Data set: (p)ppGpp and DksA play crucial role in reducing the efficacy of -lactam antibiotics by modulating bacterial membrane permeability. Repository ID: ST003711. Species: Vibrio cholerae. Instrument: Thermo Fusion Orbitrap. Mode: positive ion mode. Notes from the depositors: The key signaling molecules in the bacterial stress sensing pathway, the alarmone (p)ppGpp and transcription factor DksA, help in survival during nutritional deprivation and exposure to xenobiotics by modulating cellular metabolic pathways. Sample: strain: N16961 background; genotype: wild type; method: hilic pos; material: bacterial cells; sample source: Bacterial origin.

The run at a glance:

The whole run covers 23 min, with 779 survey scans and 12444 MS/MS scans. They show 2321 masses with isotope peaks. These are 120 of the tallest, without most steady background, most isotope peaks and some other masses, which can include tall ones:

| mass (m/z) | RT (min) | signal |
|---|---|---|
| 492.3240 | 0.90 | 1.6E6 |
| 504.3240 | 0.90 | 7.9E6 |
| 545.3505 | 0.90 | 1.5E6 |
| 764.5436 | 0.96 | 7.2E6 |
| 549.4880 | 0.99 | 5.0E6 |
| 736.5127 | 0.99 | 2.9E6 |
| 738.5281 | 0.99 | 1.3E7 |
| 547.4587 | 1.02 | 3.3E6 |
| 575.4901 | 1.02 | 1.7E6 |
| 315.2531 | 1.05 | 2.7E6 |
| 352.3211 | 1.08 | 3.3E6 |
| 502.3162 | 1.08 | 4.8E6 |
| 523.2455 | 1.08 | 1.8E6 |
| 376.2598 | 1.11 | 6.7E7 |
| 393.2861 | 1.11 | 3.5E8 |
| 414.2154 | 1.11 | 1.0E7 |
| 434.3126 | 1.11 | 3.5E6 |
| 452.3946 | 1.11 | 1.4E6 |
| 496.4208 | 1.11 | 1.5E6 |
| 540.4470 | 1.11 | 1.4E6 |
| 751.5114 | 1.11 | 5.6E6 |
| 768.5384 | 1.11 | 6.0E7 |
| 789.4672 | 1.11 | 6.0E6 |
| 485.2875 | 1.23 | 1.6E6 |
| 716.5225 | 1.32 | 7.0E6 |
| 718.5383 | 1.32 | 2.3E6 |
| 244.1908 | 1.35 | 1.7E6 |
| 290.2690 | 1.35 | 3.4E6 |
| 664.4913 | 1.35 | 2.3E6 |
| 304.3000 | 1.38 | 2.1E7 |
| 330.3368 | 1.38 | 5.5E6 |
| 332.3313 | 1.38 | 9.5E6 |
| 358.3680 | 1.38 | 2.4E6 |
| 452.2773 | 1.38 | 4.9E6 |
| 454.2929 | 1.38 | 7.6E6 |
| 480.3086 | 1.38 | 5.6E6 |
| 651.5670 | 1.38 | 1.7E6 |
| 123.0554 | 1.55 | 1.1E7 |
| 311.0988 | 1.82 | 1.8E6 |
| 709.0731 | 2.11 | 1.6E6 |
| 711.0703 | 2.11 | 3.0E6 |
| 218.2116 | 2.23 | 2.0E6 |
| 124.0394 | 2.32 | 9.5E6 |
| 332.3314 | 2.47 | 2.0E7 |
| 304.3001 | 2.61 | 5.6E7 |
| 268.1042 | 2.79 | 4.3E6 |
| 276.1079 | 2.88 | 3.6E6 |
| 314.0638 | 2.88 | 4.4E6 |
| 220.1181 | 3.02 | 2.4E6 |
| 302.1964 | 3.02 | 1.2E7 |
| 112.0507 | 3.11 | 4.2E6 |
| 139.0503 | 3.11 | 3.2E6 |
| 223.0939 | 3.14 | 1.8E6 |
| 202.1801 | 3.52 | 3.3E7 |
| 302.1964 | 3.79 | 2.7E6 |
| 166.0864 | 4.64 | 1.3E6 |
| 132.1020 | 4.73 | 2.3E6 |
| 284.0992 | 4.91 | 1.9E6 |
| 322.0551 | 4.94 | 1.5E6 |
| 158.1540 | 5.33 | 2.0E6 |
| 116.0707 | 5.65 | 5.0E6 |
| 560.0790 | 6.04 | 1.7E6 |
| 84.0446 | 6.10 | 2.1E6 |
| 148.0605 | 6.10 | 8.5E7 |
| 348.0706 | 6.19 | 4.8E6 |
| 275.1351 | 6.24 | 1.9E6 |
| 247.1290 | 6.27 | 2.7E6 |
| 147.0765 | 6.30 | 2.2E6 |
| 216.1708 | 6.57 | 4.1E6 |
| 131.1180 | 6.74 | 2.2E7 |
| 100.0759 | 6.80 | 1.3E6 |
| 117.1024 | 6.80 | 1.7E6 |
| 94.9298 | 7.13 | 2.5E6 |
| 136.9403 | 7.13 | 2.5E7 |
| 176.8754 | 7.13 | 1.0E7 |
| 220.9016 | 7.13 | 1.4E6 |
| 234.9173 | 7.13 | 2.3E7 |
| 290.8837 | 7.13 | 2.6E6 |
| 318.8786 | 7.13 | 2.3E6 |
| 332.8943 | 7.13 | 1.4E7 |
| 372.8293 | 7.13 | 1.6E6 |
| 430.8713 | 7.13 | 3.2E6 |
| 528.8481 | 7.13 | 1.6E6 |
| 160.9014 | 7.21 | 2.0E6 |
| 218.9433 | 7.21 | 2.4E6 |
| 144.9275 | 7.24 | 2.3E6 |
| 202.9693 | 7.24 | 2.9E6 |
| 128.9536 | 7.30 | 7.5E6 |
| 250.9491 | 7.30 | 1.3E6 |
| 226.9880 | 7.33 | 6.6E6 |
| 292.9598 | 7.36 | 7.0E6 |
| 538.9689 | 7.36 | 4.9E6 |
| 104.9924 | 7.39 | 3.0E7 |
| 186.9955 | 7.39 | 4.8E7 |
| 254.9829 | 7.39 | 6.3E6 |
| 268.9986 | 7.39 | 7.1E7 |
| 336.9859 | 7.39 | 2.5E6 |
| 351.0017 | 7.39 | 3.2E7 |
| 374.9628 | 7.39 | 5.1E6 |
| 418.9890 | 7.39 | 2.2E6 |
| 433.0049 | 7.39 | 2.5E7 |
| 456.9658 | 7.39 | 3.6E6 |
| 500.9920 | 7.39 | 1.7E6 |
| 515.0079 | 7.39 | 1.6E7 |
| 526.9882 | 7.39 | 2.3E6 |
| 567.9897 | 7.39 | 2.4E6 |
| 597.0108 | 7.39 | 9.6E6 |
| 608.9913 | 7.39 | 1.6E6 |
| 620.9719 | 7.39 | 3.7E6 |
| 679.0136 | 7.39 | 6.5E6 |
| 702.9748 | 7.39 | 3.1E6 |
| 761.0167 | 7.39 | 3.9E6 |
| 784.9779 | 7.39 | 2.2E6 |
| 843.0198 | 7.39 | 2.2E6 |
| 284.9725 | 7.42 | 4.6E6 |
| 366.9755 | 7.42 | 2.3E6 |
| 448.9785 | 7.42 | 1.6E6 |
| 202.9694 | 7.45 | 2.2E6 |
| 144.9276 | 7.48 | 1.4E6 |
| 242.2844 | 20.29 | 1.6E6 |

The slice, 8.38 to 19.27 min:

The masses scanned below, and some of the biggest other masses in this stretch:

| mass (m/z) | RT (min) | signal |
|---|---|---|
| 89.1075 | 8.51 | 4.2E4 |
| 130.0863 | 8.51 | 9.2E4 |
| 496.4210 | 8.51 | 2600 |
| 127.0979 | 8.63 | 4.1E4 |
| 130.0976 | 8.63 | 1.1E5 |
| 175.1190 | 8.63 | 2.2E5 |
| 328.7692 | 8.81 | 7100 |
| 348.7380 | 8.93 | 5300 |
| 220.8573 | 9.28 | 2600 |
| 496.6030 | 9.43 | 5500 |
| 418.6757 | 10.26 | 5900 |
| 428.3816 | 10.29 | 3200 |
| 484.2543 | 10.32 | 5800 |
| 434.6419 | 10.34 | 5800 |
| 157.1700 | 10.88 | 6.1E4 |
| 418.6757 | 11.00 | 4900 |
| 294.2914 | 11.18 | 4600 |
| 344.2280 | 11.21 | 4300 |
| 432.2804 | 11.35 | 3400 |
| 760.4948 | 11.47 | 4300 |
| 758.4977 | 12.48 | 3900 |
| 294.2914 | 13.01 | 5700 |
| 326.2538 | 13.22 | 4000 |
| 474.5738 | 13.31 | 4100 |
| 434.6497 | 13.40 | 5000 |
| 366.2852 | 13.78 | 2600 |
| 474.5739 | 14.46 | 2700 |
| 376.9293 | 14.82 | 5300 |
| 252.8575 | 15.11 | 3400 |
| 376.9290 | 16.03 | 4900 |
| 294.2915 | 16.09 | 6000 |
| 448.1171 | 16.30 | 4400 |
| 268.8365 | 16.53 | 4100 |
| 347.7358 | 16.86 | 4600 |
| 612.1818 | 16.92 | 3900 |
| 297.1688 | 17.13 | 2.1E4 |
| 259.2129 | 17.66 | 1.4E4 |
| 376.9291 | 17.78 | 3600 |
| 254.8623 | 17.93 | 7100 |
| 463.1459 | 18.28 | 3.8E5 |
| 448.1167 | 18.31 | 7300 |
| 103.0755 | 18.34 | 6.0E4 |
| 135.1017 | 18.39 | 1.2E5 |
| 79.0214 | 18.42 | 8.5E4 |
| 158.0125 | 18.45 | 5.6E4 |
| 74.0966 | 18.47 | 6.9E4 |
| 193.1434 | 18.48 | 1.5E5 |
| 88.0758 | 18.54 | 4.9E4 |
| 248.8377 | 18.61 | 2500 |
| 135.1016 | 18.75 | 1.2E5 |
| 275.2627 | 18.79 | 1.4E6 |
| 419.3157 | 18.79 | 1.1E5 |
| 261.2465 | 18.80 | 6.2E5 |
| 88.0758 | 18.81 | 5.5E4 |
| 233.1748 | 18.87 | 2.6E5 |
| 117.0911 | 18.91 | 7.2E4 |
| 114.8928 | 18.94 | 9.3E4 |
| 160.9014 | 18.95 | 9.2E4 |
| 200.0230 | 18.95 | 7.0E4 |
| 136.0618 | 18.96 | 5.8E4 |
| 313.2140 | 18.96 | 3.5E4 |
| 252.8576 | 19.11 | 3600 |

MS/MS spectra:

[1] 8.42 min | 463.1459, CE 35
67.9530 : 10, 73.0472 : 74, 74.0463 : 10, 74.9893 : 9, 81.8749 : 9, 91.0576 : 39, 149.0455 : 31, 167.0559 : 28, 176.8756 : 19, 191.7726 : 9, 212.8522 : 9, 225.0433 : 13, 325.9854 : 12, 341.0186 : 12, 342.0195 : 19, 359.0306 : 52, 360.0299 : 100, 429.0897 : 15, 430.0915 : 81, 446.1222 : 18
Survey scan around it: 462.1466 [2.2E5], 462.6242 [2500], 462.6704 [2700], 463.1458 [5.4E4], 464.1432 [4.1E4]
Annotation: Reads as siloxane background ion.

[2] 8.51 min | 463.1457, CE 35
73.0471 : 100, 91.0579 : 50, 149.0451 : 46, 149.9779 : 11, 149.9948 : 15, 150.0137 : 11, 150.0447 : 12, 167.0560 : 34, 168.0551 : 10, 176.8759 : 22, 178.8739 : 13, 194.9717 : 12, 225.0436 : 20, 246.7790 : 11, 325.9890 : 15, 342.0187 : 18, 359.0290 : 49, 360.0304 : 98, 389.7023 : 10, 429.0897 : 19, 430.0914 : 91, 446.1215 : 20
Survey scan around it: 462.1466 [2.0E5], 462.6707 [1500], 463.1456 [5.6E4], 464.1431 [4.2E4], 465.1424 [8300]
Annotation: Reads as siloxane background ion.

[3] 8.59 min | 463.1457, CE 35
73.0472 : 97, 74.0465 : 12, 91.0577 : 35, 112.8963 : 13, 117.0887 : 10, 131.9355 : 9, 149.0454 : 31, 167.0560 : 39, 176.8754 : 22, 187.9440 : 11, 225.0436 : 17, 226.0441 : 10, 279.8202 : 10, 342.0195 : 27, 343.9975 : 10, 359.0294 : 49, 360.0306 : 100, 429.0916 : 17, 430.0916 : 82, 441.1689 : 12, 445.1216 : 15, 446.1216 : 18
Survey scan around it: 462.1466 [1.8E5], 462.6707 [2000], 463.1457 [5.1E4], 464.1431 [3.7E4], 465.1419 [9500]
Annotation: Reads as siloxane background ion.

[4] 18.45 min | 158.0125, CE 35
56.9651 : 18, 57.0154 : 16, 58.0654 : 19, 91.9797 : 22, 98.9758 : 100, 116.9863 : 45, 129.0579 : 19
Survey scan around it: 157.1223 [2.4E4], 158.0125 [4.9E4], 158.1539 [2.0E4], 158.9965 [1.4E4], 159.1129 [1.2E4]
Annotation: Reads as calcium adduct ion (CaC4H8NO3+). A better scan would help confirm this.

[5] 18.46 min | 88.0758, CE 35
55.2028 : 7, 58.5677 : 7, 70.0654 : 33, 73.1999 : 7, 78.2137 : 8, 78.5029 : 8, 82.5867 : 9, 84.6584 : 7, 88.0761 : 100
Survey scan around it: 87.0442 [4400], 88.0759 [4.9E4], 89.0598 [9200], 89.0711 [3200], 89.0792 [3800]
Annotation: The ion is C4H10NO+. A better scan would help confirm this.

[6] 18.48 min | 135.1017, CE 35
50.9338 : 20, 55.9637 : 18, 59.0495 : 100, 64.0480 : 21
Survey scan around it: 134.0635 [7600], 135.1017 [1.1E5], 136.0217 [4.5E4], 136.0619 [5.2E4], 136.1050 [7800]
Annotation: Ion C6H15O3+, likely [M+H]+ of C6H14O3; structure open.
Assigned peaks: 59.0495 C3H7O+ (loss of C3H8O2)
Structure candidates for C6H14O3 [M+H]+, most likely first: 0.34 1,2,6-Hexanetriol, OCCCCC(O)CO; 0.11 Diglyme, COCCOCCOC; 0.07 poly(propylene glycol) macromolecule, CC(O)COC(C)CO; 0.48 none of these

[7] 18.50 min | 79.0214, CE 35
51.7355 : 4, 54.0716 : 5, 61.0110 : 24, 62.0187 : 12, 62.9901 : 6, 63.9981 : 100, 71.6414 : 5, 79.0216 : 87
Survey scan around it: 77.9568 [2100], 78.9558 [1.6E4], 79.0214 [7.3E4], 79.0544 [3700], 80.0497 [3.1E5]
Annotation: [M+H]+ of C2H6OS; best candidate, uncertain: Dimethyl sulfoxide, C[S+](C)[O-].
Assigned peaks: 79.0216 C2H7OS+ (precursor); 62.9901 CH3OS+ (loss of CH4); 61.0110 C2H5S+ (loss of H2O)
Structure candidates for C2H6OS [M+H]+, most likely first: 0.69 Dimethyl sulfoxide, C[S+](C)[O-]; 0.31 none of these

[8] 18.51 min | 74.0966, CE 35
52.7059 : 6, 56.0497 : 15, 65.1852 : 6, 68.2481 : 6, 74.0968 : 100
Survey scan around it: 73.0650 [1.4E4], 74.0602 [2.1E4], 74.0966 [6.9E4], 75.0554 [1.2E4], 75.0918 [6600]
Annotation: The ion is C4H12N+. A better scan would help confirm this.

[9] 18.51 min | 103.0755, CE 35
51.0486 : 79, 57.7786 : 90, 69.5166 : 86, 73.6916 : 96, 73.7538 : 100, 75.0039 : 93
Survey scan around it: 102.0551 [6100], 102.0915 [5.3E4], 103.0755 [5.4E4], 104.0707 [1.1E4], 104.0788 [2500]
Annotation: The ion is C5H11O2+. A better scan would help confirm this. Some main peaks are unassigned, so the spectrum may be mixed.

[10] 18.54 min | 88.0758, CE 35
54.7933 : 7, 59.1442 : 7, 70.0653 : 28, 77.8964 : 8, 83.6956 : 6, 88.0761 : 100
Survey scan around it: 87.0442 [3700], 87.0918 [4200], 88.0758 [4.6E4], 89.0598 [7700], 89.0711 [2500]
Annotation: Ion C4H10NO+, likely [M+H]+ of C4H9NO; structure open. A better scan would help confirm this.
Assigned peaks: 88.0761 C4H10NO+ (precursor); 70.0653 C4H8N+ (loss of H2O)
Structure candidates for C4H9NO [M+H]+, most likely first: 0.31 2-(1-Aziridinyl)ethanol, OCCN1CC1; 0.06 3-aminobut-3-en-2-ol, C=C(N)C(C)O; 0.04 (1-methylaziridin-2-yl)methanol, CN1CC1CO; 0.59 none of these

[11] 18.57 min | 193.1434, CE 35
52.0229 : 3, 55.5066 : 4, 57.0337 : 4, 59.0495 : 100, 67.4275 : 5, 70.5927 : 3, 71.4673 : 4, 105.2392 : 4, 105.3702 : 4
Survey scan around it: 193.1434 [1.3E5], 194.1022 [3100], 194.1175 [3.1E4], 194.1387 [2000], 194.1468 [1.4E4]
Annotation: Best ion formula, uncertain: C9H21O4+.
Assigned peaks: 59.0495 C3H7O+

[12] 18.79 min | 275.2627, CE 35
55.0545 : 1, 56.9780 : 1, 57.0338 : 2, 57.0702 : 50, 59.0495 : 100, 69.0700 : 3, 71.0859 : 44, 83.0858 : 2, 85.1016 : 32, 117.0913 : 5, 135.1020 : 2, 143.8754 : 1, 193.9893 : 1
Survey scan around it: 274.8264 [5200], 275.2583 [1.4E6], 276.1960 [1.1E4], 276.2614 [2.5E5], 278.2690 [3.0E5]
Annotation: By mass alone: 71.0859 C5H11+, 59.0495 C3H7O+, 57.0702 C4H9+. No formula scored well. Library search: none.

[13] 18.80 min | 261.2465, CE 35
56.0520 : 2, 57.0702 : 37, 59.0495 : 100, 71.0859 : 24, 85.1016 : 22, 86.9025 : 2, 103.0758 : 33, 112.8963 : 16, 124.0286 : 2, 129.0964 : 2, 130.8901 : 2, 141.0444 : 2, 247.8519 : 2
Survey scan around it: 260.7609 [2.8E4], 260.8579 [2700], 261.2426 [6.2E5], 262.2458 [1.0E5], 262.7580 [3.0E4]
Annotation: By mass alone: 59.0495 C3H7O+, 57.0702 C4H9+. No formula scored well. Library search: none.

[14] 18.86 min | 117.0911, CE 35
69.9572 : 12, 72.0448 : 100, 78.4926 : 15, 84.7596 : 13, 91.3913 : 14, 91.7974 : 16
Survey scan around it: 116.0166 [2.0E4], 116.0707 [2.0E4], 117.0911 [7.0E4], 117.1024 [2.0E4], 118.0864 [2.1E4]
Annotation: The ion is C6H13O2+. A better scan would help confirm this. Some main peaks are unassigned, so the spectrum may be mixed.

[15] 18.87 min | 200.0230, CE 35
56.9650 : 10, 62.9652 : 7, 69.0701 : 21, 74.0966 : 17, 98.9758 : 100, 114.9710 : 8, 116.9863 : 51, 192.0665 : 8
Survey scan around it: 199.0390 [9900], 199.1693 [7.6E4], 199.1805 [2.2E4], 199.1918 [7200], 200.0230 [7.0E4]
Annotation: Reads as inorganic or metal-containing ion.

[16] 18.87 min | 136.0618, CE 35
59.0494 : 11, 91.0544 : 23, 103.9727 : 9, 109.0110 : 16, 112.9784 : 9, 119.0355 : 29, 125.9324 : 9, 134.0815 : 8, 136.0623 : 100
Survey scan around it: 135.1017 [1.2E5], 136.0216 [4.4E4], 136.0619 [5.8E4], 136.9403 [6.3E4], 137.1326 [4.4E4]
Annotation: The ion is C5H6N5+. The spectrum may be mixed.

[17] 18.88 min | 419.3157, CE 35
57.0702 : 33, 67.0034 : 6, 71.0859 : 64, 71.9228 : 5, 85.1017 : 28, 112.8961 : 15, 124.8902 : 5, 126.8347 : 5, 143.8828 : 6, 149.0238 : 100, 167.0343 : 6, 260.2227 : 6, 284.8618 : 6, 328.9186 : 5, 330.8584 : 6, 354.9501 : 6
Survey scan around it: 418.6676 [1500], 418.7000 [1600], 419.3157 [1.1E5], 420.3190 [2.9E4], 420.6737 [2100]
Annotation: Formula candidates: C26H43O4+, score 0.91. The first would be C26H42O4 as [M+H]+. Assuming C26H43O4+: peaks explained: 167.0343 C8H7O4+, 149.0238 C8H5O3+, 85.1017 C6H13+, 71.0859 C5H11+, 57.0702 C4H9+. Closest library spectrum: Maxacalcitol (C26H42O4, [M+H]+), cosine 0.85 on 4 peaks; too weak to name it.

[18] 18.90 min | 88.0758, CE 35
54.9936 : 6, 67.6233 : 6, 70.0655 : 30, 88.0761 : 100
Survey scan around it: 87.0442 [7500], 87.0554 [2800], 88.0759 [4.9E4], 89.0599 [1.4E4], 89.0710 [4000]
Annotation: Ion C4H10NO+, likely [M+H]+ of C4H9NO; structure open.
Assigned peaks: 88.0761 C4H10NO+ (precursor); 70.0655 C4H8N+ (loss of H2O)
Structure candidates for C4H9NO [M+H]+, most likely first: 0.10 2-(1-Aziridinyl)ethanol, OCCN1CC1; 0.05 1-aminocyclobutan-1-ol, NC1(O)CCC1; 0.03 3-aminobut-3-en-2-ol, C=C(N)C(C)O; 0.03 1-(methylamino)prop-2-en-1-ol, C=CC(O)NC; 0.03 2-aminobut-3-en-2-ol, C=CC(C)(N)O; 0.76 none of these

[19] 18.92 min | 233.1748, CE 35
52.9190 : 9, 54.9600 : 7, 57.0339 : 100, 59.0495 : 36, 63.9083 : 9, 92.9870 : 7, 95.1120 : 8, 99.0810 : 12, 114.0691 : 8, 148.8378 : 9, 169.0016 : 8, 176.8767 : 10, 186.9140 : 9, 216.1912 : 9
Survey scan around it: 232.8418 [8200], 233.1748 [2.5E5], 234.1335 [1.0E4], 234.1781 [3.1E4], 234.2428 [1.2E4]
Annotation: The ion is C12H25O4+. A better scan would help confirm this.
Assigned peaks: 99.0810 C6H11O+; 59.0495 C3H7O+; 57.0339 C3H5O+
Structure candidates, most likely first: 0.13 C=CCOCC(C)OCC(C)OCC(C)O as [M+H]+; 0.04 Tetrapropylene glycol, CC(O)COC(C)COC(C)COC(C)CO as [M+H-H2O]+; 0.83 none of these

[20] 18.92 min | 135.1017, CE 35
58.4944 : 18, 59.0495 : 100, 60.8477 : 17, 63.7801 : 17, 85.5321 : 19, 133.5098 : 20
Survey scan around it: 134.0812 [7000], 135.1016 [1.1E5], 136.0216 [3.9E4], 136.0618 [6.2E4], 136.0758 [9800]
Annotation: Ion C6H15O3+, likely [M+H]+ of C6H14O3; structure open. A better scan would help confirm this.
Assigned peaks: 59.0495 C3H7O+ (loss of C3H8O2)
Structure candidates for C6H14O3 [M+H]+, most likely first: 0.31 1,2,6-Hexanetriol, OCCCCC(O)CO; 0.16 Diglyme, COCCOCCOC; 0.07 poly(propylene glycol) macromolecule, CC(O)COC(C)CO; 0.46 none of these

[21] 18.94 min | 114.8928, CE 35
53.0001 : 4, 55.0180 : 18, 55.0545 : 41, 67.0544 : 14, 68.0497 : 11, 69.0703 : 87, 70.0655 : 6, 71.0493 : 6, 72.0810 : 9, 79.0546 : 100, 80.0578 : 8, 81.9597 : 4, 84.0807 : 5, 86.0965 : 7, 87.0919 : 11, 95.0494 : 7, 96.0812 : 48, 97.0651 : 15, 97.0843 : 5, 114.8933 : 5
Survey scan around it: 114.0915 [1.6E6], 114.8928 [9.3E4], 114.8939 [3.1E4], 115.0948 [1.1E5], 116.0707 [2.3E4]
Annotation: No formula scored well. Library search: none. The spectrum may be mixed.

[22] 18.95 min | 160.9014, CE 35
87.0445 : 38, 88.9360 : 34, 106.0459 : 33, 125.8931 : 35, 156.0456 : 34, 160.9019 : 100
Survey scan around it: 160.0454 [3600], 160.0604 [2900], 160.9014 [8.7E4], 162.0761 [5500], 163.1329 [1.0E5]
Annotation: Reads as inorganic or metal-containing ion. A better scan would help confirm this.

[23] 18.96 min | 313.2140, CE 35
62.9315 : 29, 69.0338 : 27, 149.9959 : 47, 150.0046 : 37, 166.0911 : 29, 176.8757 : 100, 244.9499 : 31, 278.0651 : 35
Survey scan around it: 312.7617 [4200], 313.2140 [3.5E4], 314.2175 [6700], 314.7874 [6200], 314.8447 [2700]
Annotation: The ion is C16H34KO3+. Another ion of the same compound would help confirm this. Some main peaks are unassigned, so the spectrum may be mixed.

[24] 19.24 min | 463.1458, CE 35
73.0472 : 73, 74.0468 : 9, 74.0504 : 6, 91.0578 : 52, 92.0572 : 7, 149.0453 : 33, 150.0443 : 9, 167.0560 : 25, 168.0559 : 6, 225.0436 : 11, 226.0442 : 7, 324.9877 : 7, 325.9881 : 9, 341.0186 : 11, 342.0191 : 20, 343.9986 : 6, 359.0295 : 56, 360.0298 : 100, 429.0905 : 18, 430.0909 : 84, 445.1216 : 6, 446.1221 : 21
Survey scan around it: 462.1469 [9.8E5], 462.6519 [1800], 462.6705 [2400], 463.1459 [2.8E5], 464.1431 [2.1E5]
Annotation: Reads as siloxane background ion.

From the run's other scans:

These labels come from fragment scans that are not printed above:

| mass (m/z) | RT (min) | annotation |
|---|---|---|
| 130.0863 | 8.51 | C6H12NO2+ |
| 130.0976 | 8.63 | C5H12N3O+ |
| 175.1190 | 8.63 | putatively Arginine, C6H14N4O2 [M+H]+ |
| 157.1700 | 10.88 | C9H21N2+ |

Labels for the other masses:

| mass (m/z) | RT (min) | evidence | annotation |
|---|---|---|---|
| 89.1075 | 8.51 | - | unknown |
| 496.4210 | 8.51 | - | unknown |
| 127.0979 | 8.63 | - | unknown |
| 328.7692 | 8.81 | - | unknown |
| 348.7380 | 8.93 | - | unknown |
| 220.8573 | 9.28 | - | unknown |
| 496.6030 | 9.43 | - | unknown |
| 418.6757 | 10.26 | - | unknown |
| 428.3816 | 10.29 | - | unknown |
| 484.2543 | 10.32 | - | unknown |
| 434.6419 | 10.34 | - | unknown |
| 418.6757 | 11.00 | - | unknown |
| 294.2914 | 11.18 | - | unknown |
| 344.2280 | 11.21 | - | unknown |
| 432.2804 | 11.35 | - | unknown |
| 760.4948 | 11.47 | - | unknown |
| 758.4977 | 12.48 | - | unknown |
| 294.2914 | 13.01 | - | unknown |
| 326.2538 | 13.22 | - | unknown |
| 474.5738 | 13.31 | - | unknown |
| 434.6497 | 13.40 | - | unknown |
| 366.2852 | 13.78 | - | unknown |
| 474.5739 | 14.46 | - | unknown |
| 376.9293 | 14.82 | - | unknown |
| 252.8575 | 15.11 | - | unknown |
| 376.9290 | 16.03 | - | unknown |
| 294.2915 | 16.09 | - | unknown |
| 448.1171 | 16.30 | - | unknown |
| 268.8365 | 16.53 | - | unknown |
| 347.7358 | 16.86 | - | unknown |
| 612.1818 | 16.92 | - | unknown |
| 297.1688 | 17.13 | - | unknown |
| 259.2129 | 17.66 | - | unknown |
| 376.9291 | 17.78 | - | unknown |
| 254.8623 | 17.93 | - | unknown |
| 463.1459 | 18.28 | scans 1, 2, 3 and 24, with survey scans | probably an isotope peak of 462.1469 |
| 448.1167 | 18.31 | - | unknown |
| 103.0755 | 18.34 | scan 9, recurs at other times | probably C5H11O2+ (the spectrum may be mixed) (perhaps background, or a peak's tail) |
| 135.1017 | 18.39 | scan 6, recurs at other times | probably C6H14O3 [M+H]+ (perhaps background, or a peak's tail) |
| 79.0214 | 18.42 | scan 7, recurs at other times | tentatively Dimethyl sulfoxide, C2H6OS [M+H]+, usually a lab contaminant (perhaps background, or a peak's tail) |
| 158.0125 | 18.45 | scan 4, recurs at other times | probably a calcium adduct ion (perhaps background, or a peak's tail) |
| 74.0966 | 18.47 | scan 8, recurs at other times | probably C4H12N+ (perhaps background, or a peak's tail) |
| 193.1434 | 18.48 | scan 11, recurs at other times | tentatively C9H21O4+ (perhaps background, or a peak's tail) |
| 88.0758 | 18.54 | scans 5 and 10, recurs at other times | probably C4H9NO [M+H]+ (perhaps background, or a peak's tail) |
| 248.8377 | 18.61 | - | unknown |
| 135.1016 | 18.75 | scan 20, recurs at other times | probably C6H14O3 [M+H]+ (perhaps background, or a peak's tail) |
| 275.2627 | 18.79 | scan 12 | unknown |
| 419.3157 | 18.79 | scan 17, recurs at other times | unknown (perhaps background, or a peak's tail) |
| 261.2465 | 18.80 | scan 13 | unknown |
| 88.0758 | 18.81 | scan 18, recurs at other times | probably C4H9NO [M+H]+ (perhaps background, or a peak's tail) |
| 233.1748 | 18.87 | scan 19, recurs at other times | probably C12H25O4+ (perhaps background, or a peak's tail) |
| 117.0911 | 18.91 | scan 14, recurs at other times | probably C6H13O2+ (the spectrum may be mixed) (perhaps background, or a peak's tail) |
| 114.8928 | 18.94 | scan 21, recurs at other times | unknown (perhaps background, or a peak's tail) |
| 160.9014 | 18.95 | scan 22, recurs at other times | probably an inorganic or metal-containing ion (perhaps background, or a peak's tail) |
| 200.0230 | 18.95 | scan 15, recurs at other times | probably an inorganic or metal-containing ion (perhaps background, or a peak's tail) |
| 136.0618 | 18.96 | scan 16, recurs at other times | probably C5H6N5+ (the spectrum may be mixed) (perhaps background, or a peak's tail) |
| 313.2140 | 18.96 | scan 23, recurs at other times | probably C16H34KO3+ (the spectrum may be mixed) (perhaps background, or a peak's tail) |
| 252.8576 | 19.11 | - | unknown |